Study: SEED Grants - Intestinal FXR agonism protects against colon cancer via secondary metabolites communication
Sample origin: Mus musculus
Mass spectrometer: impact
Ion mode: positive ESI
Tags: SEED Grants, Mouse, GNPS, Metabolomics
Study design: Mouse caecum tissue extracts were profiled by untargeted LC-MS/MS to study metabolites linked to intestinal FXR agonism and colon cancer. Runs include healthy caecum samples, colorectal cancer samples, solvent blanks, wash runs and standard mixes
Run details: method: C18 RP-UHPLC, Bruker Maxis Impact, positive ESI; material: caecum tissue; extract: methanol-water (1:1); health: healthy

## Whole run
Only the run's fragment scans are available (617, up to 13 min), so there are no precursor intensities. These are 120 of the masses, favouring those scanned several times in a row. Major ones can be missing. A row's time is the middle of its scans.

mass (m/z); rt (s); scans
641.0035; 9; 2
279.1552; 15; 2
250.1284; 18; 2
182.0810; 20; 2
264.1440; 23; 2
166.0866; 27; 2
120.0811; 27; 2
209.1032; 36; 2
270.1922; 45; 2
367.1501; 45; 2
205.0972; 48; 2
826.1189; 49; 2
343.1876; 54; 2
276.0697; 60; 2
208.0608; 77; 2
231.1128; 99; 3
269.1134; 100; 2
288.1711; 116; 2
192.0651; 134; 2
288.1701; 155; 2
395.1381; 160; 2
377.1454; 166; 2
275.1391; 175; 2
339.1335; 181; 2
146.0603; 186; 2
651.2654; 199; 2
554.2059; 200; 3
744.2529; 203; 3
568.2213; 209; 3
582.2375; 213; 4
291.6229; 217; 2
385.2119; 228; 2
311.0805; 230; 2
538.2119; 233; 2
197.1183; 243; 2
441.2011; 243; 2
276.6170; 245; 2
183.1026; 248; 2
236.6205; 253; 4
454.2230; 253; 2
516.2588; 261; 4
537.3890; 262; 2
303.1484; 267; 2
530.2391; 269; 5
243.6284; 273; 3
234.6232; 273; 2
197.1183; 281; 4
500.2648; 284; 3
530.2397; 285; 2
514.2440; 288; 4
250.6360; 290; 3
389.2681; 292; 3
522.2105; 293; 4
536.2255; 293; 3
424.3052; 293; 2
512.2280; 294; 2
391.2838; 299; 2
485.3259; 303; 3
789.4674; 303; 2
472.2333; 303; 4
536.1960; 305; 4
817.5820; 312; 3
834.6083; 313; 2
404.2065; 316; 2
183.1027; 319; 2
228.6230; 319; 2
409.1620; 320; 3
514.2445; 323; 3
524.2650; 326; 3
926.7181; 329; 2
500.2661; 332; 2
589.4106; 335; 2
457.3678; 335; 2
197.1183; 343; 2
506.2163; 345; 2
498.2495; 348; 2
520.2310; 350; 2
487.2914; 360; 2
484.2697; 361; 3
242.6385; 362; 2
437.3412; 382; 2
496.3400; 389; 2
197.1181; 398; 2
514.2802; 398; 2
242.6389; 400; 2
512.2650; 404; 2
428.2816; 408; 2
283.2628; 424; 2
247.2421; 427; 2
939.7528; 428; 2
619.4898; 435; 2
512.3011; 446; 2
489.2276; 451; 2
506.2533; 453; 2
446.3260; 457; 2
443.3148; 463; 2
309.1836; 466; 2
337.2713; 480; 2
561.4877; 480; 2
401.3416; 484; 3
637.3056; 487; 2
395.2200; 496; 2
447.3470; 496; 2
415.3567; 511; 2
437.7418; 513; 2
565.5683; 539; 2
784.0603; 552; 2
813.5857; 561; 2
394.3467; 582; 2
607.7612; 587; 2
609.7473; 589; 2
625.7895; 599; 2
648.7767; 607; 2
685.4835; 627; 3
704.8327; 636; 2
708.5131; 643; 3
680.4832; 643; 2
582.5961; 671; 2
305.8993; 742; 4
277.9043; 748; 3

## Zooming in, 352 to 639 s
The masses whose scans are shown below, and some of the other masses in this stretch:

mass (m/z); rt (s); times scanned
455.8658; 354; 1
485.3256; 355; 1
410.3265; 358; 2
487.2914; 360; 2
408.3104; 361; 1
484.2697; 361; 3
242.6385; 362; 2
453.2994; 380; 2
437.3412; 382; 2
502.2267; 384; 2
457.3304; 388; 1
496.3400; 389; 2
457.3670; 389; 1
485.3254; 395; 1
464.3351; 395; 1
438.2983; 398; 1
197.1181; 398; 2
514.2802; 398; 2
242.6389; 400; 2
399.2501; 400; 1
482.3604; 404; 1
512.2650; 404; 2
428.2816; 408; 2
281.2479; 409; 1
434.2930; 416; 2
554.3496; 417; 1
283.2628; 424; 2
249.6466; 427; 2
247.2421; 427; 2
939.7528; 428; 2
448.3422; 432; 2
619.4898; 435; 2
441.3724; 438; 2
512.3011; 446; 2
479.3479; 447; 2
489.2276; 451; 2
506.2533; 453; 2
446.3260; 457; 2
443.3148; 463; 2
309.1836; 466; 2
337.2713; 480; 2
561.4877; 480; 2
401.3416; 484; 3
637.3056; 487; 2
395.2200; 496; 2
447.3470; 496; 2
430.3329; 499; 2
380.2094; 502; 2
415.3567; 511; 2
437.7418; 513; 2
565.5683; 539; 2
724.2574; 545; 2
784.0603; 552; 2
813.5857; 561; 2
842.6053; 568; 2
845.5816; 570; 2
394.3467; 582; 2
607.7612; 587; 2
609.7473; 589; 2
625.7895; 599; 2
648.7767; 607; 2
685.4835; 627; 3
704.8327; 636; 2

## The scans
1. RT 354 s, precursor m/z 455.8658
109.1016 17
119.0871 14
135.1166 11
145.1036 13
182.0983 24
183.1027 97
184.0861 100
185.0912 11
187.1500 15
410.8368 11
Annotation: Fragments with one fitting formula: 135.1166 C10H15+, 109.1016 C8H13+. Formula: undetermined. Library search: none.

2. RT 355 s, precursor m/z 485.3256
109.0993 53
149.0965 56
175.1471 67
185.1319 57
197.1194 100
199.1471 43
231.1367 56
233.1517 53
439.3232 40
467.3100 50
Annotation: Composition C30H45O5+; not identified further. A better scan would help confirm this.

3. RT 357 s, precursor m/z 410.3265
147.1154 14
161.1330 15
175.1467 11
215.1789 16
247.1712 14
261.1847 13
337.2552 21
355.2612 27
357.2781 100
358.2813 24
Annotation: Likely ChenoDeoxyCholic acid, CC(CCC(=O)O)C1CCC2C3C(O)CC4CC(O)CCC4(C)C3CCC12C or a close isomer (C24H40O4, [M+NH4]+). Confidence 0.80. Likely class: Steroids and steroid derivatives.
Fragment ions: m/z 357.2781 C24H37O2+ (loss of 2 H2O + NH3); m/z 215.1789 C16H23+; m/z 161.1330 C12H17+

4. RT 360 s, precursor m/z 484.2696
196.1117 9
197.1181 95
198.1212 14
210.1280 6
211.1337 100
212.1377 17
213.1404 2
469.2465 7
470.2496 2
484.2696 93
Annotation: Ion formula probably C21H43NO9P+. A better scan would help confirm this. Confidence 0.74.
Fragment ions: m/z 484.2696 C21H43NO9P+ precursor; m/z 211.1337 C12H19O3+; m/z 210.1280 C15H16N+; m/z 197.1181 C11H17O3+; m/z 196.1117 C14H14N+

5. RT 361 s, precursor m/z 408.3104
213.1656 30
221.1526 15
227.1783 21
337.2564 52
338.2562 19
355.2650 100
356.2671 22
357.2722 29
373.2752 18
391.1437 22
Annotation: Composition C24H42NO4+; not identified further. Much of the strong signal is not assigned to this ion.

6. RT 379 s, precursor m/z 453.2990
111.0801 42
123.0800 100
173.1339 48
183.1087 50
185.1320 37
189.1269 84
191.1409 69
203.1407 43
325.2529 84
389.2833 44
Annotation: Likely formula C29H40O4 ([M+H]+, ion C29H41O4+). Confidence 0.82.
Fragment ions: m/z 389.2833 C28H37O+ (loss of CH2O2 + H2O); m/z 325.2529 C23H33O+; m/z 189.1269 C13H17O+; m/z 185.1320 C14H17+; m/z 123.0800 C8H11O+; m/z 111.0801 C7H11O+

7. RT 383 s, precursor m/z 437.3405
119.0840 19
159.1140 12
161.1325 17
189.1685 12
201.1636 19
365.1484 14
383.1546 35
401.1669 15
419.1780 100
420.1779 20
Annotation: Ion formula probably C30H45O2+. Much of the strong signal is not assigned to this ion.

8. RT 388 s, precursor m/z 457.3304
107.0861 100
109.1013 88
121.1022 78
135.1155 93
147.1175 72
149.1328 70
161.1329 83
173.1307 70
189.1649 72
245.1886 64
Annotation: Composition C29H45O4+; not identified further. Confidence 0.94.
Fragment ions: m/z 189.1649 C14H21+; m/z 161.1329 C12H17+; m/z 149.1328 C11H17+; m/z 147.1175 C11H15+; m/z 121.1022 C9H13+; m/z 109.1013 C8H13+; m/z 107.0861 C8H11+

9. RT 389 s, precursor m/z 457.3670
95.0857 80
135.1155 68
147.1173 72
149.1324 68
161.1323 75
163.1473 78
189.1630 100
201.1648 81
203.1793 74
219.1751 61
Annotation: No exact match. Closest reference: Soyaspongenol C, CC1(C)C=CC2(C)CCC3(C)C(=CCC4C5(C)CCC(O)C(C)(CO)C5CCC43C)C2C1 ([M+H]+ 441.3727), shifted by +15.9949 (+O). So [M+H]+ of C30H48O3. Likely change: an extra oxygen (hydroxylated or oxidized form).
Fragment ions: m/z 219.1751 C15H23O+; m/z 203.1793 C15H23+; m/z 201.1648 C15H21+; m/z 189.1630 C14H21+; m/z 163.1473 C12H19+; m/z 161.1323 C12H17+; m/z 149.1324 C11H17+; m/z 147.1173 C11H15+; m/z 95.0857 C7H11+

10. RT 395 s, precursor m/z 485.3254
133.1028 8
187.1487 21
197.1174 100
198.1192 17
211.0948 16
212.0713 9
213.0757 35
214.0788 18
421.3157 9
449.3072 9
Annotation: Ion formula probably C30H45O5+. Confidence 0.56.
Fragment ions: m/z 449.3072 C30H41O3+ (loss of 2 H2O); m/z 214.0788 C17H10+•; m/z 213.0757 C10H13O5+; m/z 197.1174 C11H17O3+; m/z 187.1487 C14H19+

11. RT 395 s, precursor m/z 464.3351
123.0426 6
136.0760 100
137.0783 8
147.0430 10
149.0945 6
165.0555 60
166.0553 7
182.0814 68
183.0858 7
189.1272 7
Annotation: Likely formula C27H45NO5 ([M+H]+, ion C27H46NO5+). Confidence 0.95.
Fragment ions: m/z 189.1272 C13H17O+; m/z 182.0814 C9H12NO3+; m/z 165.0555 C9H9O3+; m/z 136.0760 C8H10NO+

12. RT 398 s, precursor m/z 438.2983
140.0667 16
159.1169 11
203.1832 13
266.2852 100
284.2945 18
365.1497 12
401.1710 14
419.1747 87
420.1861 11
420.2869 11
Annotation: Ion formula probably C21H45NO6P+.

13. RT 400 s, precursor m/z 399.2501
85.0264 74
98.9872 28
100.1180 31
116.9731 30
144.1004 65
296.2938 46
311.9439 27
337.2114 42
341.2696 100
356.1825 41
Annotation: Composition C18H40O7P+; not identified further. A better scan would help confirm this. Much of the strong signal is not assigned to this ion.

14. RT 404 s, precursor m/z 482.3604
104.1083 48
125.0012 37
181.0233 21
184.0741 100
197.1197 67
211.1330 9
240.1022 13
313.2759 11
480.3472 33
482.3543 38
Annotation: Likely the lipid LPC O-16:0 (C24H52NO6P, [M+H]+).

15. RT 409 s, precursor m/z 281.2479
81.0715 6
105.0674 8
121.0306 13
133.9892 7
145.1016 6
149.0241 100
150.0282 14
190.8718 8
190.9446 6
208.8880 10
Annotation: Ion formula probably C18H33O2+. Much of the strong signal is not assigned to this ion.

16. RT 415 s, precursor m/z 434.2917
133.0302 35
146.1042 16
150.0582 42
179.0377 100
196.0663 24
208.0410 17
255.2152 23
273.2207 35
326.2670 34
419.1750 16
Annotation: Ion formula probably C22H44NO5S+. Confidence 0.58.
Fragment ions: m/z 273.2207 C19H29O+; m/z 255.2152 C16H31S+; m/z 179.0377 C6H11O4S+; m/z 150.0582 C5H12NO2S+
Chance of each structure for C22H43NO5S [M+H]+: CCCCCCCCCCCCCCCC(=O)NC(CSCC(O)CO)C(=O)O: 0.34; 4-ethylsulfonyl-2-(hexadecanoylamino)butanoic acid, CCCCCCCCCCCCCCCC(=O)NC(CCS(=O)(=O)CC)C(=O)O: 0.05; something else: 0.61

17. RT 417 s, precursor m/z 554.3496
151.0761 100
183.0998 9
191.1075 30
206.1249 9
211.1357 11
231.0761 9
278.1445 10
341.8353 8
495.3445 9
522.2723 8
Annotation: Ion formula probably C30H52NO6S+. Confidence 0.54.
Fragment ions: m/z 211.1357 C15H17N+•; m/z 191.1075 C12H15O2+; m/z 151.0761 C9H11O2+

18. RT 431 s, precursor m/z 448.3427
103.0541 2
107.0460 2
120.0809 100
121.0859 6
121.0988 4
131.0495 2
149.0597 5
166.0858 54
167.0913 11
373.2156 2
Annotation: Composition C27H46NO4+; not identified further. Confidence 1.00.
Fragment ions: m/z 166.0858 C9H12NO2+; m/z 149.0597 C9H9O2+; m/z 120.0809 C8H10N+

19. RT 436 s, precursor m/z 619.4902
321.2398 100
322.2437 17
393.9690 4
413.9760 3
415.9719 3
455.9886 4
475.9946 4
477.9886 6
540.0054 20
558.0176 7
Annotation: Composition C36H68NaO6+; not identified further. Confidence 0.90.
Fragment ions: m/z 321.2398 C18H34NaO3+

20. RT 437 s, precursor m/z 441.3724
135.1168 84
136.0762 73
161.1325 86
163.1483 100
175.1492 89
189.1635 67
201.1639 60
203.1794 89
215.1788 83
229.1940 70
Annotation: Composition C30H49O2+; not identified further. Confidence 1.00.
Fragment ions: m/z 215.1788 C16H23+; m/z 203.1794 C15H23+; m/z 201.1639 C15H21+; m/z 189.1635 C14H21+; m/z 175.1492 C13H19+; m/z 163.1483 C12H19+; m/z 161.1325 C12H17+; m/z 135.1168 C10H15+

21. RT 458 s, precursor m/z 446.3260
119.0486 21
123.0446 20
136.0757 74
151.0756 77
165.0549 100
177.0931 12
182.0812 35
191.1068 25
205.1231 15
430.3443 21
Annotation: Composition C27H44NO4+; not identified further. Confidence 1.00.
Fragment ions: m/z 205.1231 C13H17O2+; m/z 191.1068 C12H15O2+; m/z 182.0812 C9H12NO3+; m/z 165.0549 C9H9O3+; m/z 151.0756 C9H11O2+; m/z 136.0757 C8H10NO+; m/z 123.0446 C7H7O2+; m/z 119.0486 C8H7O+

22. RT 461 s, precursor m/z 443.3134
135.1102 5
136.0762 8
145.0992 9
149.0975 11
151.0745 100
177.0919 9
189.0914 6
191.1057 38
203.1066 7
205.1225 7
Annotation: Ion formula probably C28H43O4+. A better scan would help confirm this. Confidence 0.90.
Fragment ions: m/z 205.1225 C13H17O2+; m/z 203.1066 C13H15O2+; m/z 189.0914 C12H13O2+; m/z 177.0919 C11H13O2+; m/z 151.0745 C9H11O2+
Chance of each structure for C28H42O4 [M+H]+: atomaric acid, COc1cc(C)c(O)c(CC2(C)C(C)CCC3(C)C(CCC(=O)O)C(=C(C)C)CCC23)c1: 0.28; CC(=CCCC(C)=CCCC1(C)CCc2cc(O)c(C)c(C)c2O1)CCC=C(CO)CO: 0.06; COc1cc(C)c(O)c(CC=C(C)CC(=O)C=C(C)CCCC(C)C(O)CC=C(C)C)c1: 0.03; something else: 0.63

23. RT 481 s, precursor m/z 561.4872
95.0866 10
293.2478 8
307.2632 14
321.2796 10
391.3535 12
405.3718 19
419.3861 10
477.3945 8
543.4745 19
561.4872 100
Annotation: Composition C36H65O4+; not identified further. Confidence 0.99. Likely class: Fatty Acyls.
Fragment ions: m/z 561.4872 C36H65O4+ precursor; m/z 477.3945 C30H53O4+ (loss of C6H12); m/z 405.3718 C27H49O2+; m/z 321.2796 C21H37O2+; m/z 307.2632 C20H35O2+; m/z 293.2478 C19H33O2+; m/z 95.0866 C7H11+

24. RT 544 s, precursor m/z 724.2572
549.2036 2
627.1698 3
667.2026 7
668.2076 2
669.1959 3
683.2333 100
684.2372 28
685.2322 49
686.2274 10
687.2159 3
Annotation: Ranked ion formulas (unconfirmed): C35H43NNaO14+ 0.15. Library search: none.

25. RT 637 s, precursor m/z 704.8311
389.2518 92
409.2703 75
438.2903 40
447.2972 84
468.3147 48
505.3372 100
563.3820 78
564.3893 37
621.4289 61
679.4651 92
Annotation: Formula: undetermined. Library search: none.

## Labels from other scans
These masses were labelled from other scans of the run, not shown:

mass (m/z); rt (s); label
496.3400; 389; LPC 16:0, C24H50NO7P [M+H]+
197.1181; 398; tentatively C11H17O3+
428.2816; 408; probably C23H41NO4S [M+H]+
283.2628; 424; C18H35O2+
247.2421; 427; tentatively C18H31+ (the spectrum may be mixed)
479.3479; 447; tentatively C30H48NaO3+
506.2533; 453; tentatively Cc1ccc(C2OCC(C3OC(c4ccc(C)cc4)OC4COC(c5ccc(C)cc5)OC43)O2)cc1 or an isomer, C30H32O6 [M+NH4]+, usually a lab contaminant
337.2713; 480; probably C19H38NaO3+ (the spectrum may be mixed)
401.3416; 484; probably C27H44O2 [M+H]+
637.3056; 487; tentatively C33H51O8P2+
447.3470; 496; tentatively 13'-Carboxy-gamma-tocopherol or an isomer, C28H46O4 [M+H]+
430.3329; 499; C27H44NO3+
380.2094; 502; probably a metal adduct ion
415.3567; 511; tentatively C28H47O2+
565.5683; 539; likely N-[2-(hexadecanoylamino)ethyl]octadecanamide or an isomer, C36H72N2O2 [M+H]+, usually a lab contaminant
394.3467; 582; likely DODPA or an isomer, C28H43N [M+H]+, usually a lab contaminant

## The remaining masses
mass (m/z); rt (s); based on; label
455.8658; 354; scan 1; not assigned
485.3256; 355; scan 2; probably C30H45O5+
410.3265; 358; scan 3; likely ChenoDeoxyCholic acid or an isomer, C24H40O4 [M+NH4]+
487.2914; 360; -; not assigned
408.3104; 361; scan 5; probably C24H42NO4+ (the spectrum may be mixed)
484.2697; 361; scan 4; tentatively C21H43NO9P+
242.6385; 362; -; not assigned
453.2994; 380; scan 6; probably C29H40O4 [M+H]+
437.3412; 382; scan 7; tentatively C30H45O2+ (the spectrum may be mixed)
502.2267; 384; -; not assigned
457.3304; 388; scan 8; C29H45O4+
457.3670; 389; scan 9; probably C30H48O3 [M+H]+
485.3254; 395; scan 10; tentatively C30H45O5+
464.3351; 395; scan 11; probably C27H45NO5 [M+H]+
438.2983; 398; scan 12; tentatively C21H45NO6P+
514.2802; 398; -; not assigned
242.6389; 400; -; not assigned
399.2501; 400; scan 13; probably C18H40O7P+ (the spectrum may be mixed)
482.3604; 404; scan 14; likely LPC O-16:0, C24H52NO6P [M+H]+
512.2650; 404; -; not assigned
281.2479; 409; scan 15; tentatively C18H33O2+ (the spectrum may be mixed)
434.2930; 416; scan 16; tentatively C22H44NO5S+
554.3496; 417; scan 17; tentatively C30H52NO6S+
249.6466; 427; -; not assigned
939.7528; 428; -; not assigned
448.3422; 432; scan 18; C27H46NO4+
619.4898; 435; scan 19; C36H68NaO6+
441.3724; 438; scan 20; C30H49O2+
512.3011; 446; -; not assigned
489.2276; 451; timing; probably [M+H]+ of the molecule that gives 506.2533 (C30H32O6), usually a lab contaminant
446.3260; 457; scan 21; C27H44NO4+
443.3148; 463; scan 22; tentatively C28H43O4+
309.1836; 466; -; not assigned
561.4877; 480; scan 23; C36H65O4+
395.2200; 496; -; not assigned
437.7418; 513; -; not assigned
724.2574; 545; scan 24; not assigned
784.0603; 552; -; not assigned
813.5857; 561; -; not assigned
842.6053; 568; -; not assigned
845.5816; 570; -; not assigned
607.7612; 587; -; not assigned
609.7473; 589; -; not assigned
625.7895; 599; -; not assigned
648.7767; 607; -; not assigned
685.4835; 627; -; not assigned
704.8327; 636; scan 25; not assigned

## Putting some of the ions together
- At 453 s, 2 masses probably come from one molecule, tentatively Cc1ccc(C2OCC(C3OC(c4ccc(C)cc4)OC4COC(c5ccc(C)cc5)OC43)O2)cc1 or an isomer (C30H32O6), usually a lab contaminant: 506.2533 [M+NH4]+ and 489.2276 [M+H]+.